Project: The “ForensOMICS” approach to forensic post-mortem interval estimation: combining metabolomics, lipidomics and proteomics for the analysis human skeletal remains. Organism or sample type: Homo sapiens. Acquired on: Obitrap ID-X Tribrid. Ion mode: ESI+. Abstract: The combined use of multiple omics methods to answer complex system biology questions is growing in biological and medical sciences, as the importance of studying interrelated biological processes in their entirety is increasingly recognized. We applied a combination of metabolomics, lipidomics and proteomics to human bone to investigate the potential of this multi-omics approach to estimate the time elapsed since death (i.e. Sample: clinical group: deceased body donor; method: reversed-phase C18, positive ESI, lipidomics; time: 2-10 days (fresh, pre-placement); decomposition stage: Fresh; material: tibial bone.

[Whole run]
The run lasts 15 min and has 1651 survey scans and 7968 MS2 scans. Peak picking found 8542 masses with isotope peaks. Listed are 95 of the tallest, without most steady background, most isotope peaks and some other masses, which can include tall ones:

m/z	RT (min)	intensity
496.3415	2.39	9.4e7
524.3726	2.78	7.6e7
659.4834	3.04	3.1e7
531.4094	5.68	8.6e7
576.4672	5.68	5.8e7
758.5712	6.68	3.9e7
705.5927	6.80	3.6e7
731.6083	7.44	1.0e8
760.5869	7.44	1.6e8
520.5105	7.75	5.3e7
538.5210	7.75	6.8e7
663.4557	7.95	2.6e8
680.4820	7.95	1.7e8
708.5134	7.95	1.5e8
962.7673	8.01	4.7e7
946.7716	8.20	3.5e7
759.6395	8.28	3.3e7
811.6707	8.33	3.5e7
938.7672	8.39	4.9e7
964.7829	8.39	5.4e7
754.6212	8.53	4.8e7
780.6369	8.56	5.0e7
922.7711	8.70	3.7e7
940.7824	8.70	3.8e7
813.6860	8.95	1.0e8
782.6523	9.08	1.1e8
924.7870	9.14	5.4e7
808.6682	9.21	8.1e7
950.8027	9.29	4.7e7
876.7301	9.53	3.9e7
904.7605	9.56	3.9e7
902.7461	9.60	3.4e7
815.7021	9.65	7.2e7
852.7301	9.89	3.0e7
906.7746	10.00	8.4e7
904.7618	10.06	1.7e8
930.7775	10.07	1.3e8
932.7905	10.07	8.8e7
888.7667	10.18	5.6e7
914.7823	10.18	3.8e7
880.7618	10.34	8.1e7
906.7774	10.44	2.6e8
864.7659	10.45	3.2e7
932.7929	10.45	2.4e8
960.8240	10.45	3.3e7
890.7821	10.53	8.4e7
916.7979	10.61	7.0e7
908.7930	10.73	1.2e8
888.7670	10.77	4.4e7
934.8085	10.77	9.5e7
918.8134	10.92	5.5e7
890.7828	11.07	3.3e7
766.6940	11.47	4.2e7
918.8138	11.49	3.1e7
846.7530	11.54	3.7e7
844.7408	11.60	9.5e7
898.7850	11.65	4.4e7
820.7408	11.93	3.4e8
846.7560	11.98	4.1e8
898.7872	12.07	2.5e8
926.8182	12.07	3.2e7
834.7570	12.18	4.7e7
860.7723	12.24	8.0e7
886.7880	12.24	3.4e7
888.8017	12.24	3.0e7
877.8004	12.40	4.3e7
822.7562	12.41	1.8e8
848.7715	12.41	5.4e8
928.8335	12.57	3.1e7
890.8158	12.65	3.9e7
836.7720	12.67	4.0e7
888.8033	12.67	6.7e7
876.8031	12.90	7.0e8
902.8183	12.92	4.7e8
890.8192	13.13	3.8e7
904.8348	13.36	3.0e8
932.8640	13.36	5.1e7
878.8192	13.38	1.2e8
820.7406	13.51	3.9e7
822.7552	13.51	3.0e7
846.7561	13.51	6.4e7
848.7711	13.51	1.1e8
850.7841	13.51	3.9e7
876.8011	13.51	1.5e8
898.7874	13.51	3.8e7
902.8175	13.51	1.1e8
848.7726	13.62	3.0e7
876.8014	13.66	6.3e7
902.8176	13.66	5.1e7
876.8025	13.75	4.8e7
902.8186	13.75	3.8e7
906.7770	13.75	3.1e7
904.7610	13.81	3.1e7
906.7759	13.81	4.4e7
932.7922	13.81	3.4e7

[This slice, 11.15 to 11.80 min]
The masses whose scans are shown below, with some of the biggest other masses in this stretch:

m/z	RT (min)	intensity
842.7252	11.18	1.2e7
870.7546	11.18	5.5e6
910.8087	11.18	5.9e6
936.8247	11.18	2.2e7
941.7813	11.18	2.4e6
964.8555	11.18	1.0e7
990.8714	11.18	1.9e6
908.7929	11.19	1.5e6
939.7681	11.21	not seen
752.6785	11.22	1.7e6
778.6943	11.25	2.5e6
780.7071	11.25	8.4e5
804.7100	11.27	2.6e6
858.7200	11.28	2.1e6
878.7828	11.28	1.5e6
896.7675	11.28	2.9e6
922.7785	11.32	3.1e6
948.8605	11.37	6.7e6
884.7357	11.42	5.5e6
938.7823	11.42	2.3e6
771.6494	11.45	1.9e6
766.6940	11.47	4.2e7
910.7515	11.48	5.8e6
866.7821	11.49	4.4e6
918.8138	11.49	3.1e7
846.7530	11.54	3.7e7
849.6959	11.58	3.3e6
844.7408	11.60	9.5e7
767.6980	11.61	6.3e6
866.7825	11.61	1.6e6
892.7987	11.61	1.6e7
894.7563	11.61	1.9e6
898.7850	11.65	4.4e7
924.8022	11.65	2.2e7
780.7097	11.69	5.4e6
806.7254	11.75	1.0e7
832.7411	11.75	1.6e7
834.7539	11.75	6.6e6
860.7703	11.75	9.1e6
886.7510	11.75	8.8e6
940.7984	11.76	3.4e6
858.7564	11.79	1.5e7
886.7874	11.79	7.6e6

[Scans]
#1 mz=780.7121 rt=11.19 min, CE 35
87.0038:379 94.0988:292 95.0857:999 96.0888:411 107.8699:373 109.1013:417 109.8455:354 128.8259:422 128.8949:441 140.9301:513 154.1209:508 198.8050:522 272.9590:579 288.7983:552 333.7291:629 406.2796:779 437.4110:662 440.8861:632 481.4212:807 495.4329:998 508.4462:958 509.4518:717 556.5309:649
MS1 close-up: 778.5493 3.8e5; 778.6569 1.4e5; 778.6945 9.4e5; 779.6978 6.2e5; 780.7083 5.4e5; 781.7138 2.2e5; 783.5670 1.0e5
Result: Ion formula probably C48H94NO6+. This scan alone may not settle the call.

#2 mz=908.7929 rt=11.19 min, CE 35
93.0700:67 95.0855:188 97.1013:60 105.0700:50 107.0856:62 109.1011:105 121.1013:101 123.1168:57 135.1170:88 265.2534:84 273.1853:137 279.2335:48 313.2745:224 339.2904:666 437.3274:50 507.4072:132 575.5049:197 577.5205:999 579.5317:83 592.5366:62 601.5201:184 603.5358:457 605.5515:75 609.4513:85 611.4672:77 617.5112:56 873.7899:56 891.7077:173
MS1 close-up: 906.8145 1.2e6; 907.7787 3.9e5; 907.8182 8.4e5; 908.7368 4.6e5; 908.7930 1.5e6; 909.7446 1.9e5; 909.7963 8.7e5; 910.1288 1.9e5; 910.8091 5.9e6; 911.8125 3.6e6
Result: Ion formula probably C55H106NO8+. Another ion of the same compound would help confirm this. Confidence 0.63.
Peak assignments: m/z 93.0700 C7H9+ | m/z 95.0855 C7H11+ | m/z 97.1013 C7H13+ | m/z 105.0700 C8H9+ | m/z 107.0856 C8H11+ | m/z 109.1011 C8H13+ | m/z 123.1168 C9H15+ | m/z 265.2534 C18H33O+ | m/z 273.1853 C18H25O2+ | m/z 313.2745 C19H37O3+ | m/z 339.2904 C21H39O3+ | m/z 437.3274 C26H45O5+ | m/z 575.5049 C37H67O4+ | m/z 577.5205 C37H69O4+ | m/z 603.5358 C39H71O4+ | m/z 605.5515 C39H73O4+

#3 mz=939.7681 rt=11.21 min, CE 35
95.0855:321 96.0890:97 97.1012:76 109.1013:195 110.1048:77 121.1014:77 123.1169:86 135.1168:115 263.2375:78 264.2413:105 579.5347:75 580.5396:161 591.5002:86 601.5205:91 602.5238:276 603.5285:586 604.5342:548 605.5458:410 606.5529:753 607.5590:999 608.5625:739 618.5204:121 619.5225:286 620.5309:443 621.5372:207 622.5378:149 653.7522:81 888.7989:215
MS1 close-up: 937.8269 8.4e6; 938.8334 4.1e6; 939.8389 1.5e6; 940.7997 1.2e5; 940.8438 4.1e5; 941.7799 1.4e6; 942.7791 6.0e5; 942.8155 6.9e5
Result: Small ions: 123.1169 C9H15+, 109.1013 C8H13+, 97.1012 C7H13+, 95.0855 C7H11+. No formula scored well. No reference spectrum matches.

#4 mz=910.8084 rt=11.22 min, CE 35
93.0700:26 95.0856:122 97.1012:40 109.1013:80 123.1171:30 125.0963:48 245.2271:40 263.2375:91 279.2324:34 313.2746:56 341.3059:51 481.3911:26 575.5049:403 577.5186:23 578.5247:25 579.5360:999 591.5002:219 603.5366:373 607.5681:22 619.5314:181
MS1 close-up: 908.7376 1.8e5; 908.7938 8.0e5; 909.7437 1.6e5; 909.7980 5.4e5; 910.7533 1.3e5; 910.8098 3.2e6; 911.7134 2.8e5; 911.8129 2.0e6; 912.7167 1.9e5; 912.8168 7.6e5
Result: Ion formula probably C55H108NO8+.

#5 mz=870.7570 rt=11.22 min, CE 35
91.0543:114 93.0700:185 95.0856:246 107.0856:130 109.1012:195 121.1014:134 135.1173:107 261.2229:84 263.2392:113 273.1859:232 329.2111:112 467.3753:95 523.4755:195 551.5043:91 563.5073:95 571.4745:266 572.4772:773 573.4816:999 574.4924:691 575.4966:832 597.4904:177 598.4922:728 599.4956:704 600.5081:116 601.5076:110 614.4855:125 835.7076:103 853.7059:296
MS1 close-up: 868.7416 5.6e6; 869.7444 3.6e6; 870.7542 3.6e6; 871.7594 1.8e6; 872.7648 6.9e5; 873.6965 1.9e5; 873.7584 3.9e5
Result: Ion formula probably C55H100NO6+.

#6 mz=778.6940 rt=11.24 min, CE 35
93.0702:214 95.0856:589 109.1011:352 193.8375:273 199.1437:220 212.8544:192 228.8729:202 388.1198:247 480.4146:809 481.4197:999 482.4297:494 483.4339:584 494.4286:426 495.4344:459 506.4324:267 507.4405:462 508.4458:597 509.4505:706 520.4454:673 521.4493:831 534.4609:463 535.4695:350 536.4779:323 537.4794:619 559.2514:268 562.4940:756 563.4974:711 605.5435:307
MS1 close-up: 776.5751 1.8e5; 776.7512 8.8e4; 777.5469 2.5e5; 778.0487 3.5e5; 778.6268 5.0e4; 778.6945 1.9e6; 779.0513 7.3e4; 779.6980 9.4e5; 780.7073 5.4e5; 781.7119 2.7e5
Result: Composition C48H92NO6+; not identified further.

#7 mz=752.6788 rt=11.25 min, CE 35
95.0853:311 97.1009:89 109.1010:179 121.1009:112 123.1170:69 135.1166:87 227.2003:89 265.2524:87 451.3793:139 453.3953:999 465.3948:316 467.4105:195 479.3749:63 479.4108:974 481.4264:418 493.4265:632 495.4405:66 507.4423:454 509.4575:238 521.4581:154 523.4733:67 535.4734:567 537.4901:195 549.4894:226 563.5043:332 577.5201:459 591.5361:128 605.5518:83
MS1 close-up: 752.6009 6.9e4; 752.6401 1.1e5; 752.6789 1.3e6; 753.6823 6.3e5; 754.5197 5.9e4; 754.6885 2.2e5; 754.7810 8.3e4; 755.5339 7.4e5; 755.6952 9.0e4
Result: [M+NH4]+ of TG 43:1, C46H86O6 (rule-based lipid annotation).
Peak assignments: m/z 95.0853 C7H11+ | m/z 97.1009 C7H13+ | m/z 109.1010 C8H13+ | m/z 123.1170 C9H15+ | m/z 227.2003 C14H27O2+ | m/z 265.2524 C18H33O+ | m/z 451.3793 C28H51O4+ | m/z 453.3953 C28H53O4+ | m/z 465.3948 C29H53O4+ | m/z 467.4105 C29H55O4+ | m/z 479.4108 C30H55O4+ | m/z 481.4264 C30H57O4+ | m/z 493.4265 C31H57O4+ | m/z 495.4405 C31H59O4+ | m/z 507.4423 C32H59O4+ | m/z 509.4575 C32H61O4+ | m/z 521.4581 C33H61O4+ | m/z 523.4733 C33H63O4+ | m/z 535.4734 C34H63O4+ | m/z 537.4901 C34H65O4+ | m/z 549.4894 C35H65O4+ | m/z 563.5043 C36H67O4+ | m/z 577.5201 C37H69O4+ | m/z 591.5361 C38H71O4+ | m/z 605.5518 C39H73O4+

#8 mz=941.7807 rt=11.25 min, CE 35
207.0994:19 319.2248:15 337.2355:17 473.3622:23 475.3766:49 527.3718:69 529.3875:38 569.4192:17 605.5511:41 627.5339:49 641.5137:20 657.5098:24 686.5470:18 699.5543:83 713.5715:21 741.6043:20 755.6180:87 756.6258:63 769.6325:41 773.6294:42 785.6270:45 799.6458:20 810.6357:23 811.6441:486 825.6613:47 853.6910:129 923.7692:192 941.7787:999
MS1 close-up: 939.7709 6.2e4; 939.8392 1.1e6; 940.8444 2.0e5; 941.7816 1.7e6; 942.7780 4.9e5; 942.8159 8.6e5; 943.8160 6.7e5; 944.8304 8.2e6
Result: Ion formula probably C57H106NaO8+.
Peak assignments: m/z 527.3718 C31H52NaO5+ | m/z 529.3875 C31H54NaO5+ | m/z 605.5511 C39H73O4+ | m/z 641.5137 C39H70NaO5+ | m/z 657.5098 C39H70NaO6+ | m/z 699.5543 C42H76NaO6+ | m/z 713.5715 C43H78NaO6+ | m/z 755.6180 C46H84NaO6+ | m/z 756.6258 C46H85NaO6+• | m/z 769.6325 C47H86NaO6+ | m/z 785.6270 C47H86NaO7+ | m/z 799.6458 C48H88NaO7+ | m/z 811.6441 C49H88NaO7+ | m/z 825.6613 C50H90NaO7+ | m/z 853.6910 C52H94NaO7+ | m/z 923.7692 C57H104NaO7+ | m/z 941.7787 C57H106NaO8+ precursor

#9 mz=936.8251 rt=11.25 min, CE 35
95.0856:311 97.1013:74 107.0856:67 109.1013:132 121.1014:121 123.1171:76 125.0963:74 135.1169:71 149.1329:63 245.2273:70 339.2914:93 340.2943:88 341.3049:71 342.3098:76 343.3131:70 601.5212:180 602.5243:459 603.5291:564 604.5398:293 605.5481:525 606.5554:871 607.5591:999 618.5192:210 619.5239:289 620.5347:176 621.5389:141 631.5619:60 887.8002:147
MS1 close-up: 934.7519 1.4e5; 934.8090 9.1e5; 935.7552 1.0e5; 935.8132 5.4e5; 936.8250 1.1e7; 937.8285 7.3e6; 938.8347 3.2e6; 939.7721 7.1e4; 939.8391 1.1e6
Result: Ion formula probably C57H110NO8+.

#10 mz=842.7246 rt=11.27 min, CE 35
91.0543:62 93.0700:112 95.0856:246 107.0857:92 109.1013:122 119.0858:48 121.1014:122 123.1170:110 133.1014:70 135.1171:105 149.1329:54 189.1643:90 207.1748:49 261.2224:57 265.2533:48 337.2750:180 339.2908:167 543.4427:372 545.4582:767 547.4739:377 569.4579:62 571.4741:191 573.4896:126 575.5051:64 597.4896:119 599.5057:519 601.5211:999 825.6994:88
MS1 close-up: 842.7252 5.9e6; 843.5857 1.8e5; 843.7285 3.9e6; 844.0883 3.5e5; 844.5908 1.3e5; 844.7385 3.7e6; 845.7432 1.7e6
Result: [M+NH4]+ of TG 50:5, C53H92O6 (rule-based lipid annotation). Only the total of carbons and double bonds is known.
Peak assignments: m/z 91.0543 C7H7+ | m/z 93.0700 C7H9+ | m/z 95.0856 C7H11+ | m/z 107.0857 C8H11+ | m/z 109.1013 C8H13+ | m/z 119.0858 C9H11+ | m/z 123.1170 C9H15+ | m/z 133.1014 C10H13+ | m/z 149.1329 C11H17+ | m/z 189.1643 C14H21+ | m/z 207.1748 C14H23O+ | m/z 261.2224 C18H29O+ | m/z 265.2533 C18H33O+ | m/z 337.2750 C21H37O3+ | m/z 339.2908 C21H39O3+ | m/z 543.4427 C35H59O4+ | m/z 545.4582 C35H61O4+ | m/z 547.4739 C35H63O4+ | m/z 569.4579 C37H61O4+ | m/z 571.4741 C37H63O4+ | m/z 573.4896 C37H65O4+ | m/z 575.5051 C37H67O4+ | m/z 597.4896 C39H65O4+ | m/z 599.5057 C39H67O4+ | m/z 601.5211 C39H69O4+ | m/z 825.6994 C53H93O6+

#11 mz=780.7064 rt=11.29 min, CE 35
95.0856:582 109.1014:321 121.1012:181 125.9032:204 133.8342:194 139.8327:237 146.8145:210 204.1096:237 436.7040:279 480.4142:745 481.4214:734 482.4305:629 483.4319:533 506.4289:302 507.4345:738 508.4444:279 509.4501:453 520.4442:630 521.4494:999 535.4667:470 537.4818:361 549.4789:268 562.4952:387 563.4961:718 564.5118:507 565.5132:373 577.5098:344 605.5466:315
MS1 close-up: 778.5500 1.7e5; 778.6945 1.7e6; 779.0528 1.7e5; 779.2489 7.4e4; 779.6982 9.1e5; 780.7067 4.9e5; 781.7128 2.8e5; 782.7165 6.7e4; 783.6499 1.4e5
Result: Ion formula probably C48H94NO6+.

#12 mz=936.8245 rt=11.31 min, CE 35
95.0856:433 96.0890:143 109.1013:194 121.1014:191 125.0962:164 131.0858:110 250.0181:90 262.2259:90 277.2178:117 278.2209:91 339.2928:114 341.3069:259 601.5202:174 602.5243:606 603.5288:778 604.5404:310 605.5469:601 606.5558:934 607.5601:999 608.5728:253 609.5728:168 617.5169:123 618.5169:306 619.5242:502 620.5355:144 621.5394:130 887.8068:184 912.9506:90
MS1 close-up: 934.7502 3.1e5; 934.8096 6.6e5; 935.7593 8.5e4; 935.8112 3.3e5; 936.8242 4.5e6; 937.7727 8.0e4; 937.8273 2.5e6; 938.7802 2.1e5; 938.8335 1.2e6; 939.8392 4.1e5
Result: Ion formula probably C57H110NO8+.

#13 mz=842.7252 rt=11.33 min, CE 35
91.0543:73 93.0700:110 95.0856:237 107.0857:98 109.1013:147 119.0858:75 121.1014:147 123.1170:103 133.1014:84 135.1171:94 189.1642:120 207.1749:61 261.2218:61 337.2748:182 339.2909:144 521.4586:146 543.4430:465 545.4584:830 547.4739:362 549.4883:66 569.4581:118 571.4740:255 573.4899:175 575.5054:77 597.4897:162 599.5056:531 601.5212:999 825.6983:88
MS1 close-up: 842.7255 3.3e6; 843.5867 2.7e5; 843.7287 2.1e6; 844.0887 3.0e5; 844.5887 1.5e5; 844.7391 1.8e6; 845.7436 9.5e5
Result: Level 3: TG 50:5 | C53H92O6 | [M+NH4]+.
Peak assignments: m/z 91.0543 C7H7+ | m/z 93.0700 C7H9+ | m/z 95.0856 C7H11+ | m/z 107.0857 C8H11+ | m/z 109.1013 C8H13+ | m/z 119.0858 C9H11+ | m/z 123.1170 C9H15+ | m/z 133.1014 C10H13+ | m/z 189.1642 C14H21+ | m/z 207.1749 C14H23O+ | m/z 261.2218 C18H29O+ | m/z 337.2748 C21H37O3+ | m/z 339.2909 C21H39O3+ | m/z 521.4586 C33H61O4+ | m/z 543.4430 C35H59O4+ | m/z 545.4584 C35H61O4+ | m/z 547.4739 C35H63O4+ | m/z 549.4883 C35H65O4+ | m/z 569.4581 C37H61O4+ | m/z 571.4740 C37H63O4+ | m/z 573.4899 C37H65O4+ | m/z 575.5054 C37H67O4+ | m/z 597.4897 C39H65O4+ | m/z 599.5056 C39H67O4+ | m/z 601.5212 C39H69O4+ | m/z 825.6983 C53H93O6+

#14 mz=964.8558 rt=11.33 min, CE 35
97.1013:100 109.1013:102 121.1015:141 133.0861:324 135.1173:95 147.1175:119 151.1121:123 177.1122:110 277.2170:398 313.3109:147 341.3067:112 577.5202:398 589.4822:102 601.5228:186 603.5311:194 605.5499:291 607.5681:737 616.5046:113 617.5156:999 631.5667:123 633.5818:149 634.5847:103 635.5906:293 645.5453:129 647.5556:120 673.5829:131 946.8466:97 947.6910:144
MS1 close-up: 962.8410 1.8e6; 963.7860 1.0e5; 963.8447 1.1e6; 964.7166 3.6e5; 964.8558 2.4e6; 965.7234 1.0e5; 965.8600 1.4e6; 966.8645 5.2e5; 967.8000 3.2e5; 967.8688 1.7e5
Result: Small ions: 151.1121 C10H15O+, 147.1175 C11H15+, 133.0861 C6H13O3+, 109.1013 C8H13+, 97.1013 C7H13+. No formula scored well. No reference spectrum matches.

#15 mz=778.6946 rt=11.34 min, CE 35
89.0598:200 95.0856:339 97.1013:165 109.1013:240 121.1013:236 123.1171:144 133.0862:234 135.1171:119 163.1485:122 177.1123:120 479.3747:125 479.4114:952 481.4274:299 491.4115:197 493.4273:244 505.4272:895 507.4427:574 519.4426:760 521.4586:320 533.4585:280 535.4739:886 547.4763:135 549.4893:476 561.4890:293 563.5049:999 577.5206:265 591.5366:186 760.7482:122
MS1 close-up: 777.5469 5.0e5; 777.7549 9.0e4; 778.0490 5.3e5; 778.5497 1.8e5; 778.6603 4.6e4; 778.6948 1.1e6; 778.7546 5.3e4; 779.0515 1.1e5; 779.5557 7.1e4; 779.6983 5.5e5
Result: triacylglycerol; TG 45:2; C48H88O6; [M+NH4]+.
Peak assignments: m/z 95.0856 C7H11+ | m/z 97.1013 C7H13+ | m/z 109.1013 C8H13+ | m/z 123.1171 C9H15+ | m/z 163.1485 C12H19+ | m/z 479.3747 C29H51O5+ | m/z 479.4114 C30H55O4+ | m/z 481.4274 C30H57O4+ | m/z 491.4115 C31H55O4+ | m/z 493.4273 C31H57O4+ | m/z 505.4272 C32H57O4+ | m/z 507.4427 C32H59O4+ | m/z 519.4426 C33H59O4+ | m/z 521.4586 C33H61O4+ | m/z 533.4585 C34H61O4+ | m/z 535.4739 C34H63O4+ | m/z 549.4893 C35H65O4+ | m/z 561.4890 C36H65O4+ | m/z 563.5049 C36H67O4+ | m/z 577.5206 C37H69O4+ | m/z 591.5366 C38H71O4+

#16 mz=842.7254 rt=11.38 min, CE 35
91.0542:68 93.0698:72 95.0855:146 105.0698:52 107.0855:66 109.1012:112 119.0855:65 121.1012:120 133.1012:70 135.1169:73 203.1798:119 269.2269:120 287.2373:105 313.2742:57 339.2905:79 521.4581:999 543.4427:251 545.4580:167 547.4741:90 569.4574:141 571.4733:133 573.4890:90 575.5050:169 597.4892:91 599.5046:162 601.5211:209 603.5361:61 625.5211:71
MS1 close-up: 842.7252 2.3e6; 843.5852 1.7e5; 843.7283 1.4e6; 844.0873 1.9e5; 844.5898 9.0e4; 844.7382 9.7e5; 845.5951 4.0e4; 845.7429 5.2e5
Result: Level 3: TG 50:5 | C53H92O6 | [M+NH4]+.
Peak assignments: m/z 91.0542 C7H7+ | m/z 93.0698 C7H9+ | m/z 95.0855 C7H11+ | m/z 105.0698 C8H9+ | m/z 107.0855 C8H11+ | m/z 109.1012 C8H13+ | m/z 119.0855 C9H11+ | m/z 133.1012 C10H13+ | m/z 203.1798 C15H23+ | m/z 269.2269 C20H29+ | m/z 287.2373 C20H31O+ | m/z 313.2742 C19H37O3+ | m/z 339.2905 C21H39O3+ | m/z 521.4581 C33H61O4+ | m/z 543.4427 C35H59O4+ | m/z 545.4580 C35H61O4+ | m/z 547.4741 C35H63O4+ | m/z 569.4574 C37H61O4+ | m/z 571.4733 C37H63O4+ | m/z 573.4890 C37H65O4+ | m/z 575.5050 C37H67O4+ | m/z 597.4892 C39H65O4+ | m/z 599.5046 C39H67O4+ | m/z 601.5211 C39H69O4+ | m/z 603.5361 C39H71O4+ | m/z 625.5211 C41H69O4+

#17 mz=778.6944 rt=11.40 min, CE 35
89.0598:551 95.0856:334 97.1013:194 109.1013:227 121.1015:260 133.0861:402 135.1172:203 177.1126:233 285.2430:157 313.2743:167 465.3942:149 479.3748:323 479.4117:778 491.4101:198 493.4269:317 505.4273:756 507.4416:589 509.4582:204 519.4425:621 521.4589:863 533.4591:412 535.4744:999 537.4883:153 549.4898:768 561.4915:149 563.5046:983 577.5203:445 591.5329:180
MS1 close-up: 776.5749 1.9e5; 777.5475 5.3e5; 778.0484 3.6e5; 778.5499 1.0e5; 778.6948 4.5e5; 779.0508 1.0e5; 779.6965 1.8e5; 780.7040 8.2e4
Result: Likely formula C48H88O6 ([M+NH4]+, ion C48H92NO6+). Confidence 0.95. Likely class: Glycerolipids.
Peak assignments: m/z 95.0856 C7H11+ | m/z 97.1013 C7H13+ | m/z 109.1013 C8H13+ | m/z 285.2430 C17H33O3+ | m/z 313.2743 C19H37O3+ | m/z 465.3942 C29H53O4+ | m/z 479.3748 C29H51O5+ | m/z 479.4117 C30H55O4+ | m/z 491.4101 C31H55O4+ | m/z 493.4269 C31H57O4+ | m/z 505.4273 C32H57O4+ | m/z 507.4416 C32H59O4+ | m/z 509.4582 C32H61O4+ | m/z 519.4425 C33H59O4+ | m/z 521.4589 C33H61O4+ | m/z 533.4591 C34H61O4+ | m/z 535.4744 C34H63O4+ | m/z 537.4883 C34H65O4+ | m/z 549.4898 C35H65O4+ | m/z 563.5046 C36H67O4+ | m/z 577.5203 C37H69O4+ | m/z 591.5329 C38H71O4+

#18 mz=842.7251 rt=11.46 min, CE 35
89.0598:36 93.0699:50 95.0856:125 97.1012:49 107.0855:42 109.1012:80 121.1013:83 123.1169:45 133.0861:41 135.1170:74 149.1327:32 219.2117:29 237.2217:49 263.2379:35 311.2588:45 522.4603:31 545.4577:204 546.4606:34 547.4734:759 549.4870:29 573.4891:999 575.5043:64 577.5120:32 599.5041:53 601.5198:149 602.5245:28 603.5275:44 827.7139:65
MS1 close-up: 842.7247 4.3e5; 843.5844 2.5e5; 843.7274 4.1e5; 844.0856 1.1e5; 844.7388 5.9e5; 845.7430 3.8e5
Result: Likely formula C53H92O6 ([M+NH4]+, ion C53H96NO6+). Confidence 0.97. Likely class: Glycerolipids.
Peak assignments: m/z 93.0699 C7H9+ | m/z 95.0856 C7H11+ | m/z 97.1012 C7H13+ | m/z 107.0855 C8H11+ | m/z 109.1012 C8H13+ | m/z 123.1169 C9H15+ | m/z 237.2217 C16H29O+ | m/z 311.2588 C19H35O3+ | m/z 545.4577 C35H61O4+ | m/z 547.4734 C35H63O4+ | m/z 573.4891 C37H65O4+ | m/z 575.5043 C37H67O4+ | m/z 599.5041 C39H67O4+ | m/z 601.5198 C39H69O4+

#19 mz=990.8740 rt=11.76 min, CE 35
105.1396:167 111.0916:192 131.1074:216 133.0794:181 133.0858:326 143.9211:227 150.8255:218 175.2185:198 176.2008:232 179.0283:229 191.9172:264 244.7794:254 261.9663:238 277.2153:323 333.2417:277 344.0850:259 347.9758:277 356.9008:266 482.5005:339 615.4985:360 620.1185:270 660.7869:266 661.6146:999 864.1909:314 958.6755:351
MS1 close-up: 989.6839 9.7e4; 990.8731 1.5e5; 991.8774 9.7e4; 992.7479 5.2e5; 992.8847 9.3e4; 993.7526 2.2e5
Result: Small ions: 133.0858 C6H13O3+, 131.1074 C7H15O2+, 111.0916 C6H11N2+. No formula scored well. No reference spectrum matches.

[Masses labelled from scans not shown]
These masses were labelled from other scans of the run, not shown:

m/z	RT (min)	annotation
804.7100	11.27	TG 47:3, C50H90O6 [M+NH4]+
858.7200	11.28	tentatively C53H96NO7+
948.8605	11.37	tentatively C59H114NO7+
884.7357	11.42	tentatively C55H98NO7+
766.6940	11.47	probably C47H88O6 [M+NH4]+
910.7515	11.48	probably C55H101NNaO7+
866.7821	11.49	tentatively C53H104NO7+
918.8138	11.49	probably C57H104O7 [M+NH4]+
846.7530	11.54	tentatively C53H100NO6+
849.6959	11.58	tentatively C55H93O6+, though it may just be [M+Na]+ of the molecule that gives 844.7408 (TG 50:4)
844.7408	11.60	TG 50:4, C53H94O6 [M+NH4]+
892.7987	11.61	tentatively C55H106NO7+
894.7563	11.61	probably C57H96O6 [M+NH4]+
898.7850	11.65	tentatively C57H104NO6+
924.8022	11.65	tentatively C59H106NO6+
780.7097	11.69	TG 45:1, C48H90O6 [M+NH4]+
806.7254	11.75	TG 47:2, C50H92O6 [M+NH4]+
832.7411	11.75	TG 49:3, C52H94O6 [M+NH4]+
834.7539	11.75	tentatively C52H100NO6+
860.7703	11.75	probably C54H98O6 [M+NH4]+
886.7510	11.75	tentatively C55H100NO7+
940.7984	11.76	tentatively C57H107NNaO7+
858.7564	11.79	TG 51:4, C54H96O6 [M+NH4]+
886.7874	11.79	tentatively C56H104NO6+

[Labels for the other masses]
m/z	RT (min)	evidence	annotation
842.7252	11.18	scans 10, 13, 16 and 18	TG 50:5, C53H92O6 [M+NH4]+
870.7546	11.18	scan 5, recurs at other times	tentatively C55H100NO6+ (perhaps background, or a peak's tail)
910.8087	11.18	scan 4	tentatively C55H108NO8+
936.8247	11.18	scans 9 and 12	tentatively C57H110NO8+
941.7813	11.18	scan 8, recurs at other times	tentatively C57H106NaO8+ (perhaps background, or a peak's tail)
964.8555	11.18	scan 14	not assigned
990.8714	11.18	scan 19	not assigned
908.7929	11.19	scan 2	tentatively C55H106NO8+
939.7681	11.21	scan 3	not assigned
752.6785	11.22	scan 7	TG 43:1, C46H86O6 [M+NH4]+
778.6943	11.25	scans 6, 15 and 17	TG 45:2, C48H88O6 [M+NH4]+
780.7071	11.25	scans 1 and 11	tentatively C48H94NO6+
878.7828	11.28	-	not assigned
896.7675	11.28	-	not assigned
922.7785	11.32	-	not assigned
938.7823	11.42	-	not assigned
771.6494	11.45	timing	probably [M+Na]+ of the molecule that gives 766.6940 (C47H88O6)
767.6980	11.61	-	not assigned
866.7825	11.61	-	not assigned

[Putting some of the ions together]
- At 11.47 min, 2 masses probably come from one molecule, C47H88O6: 766.6940 [M+NH4]+ and 771.6494 [M+Na]+.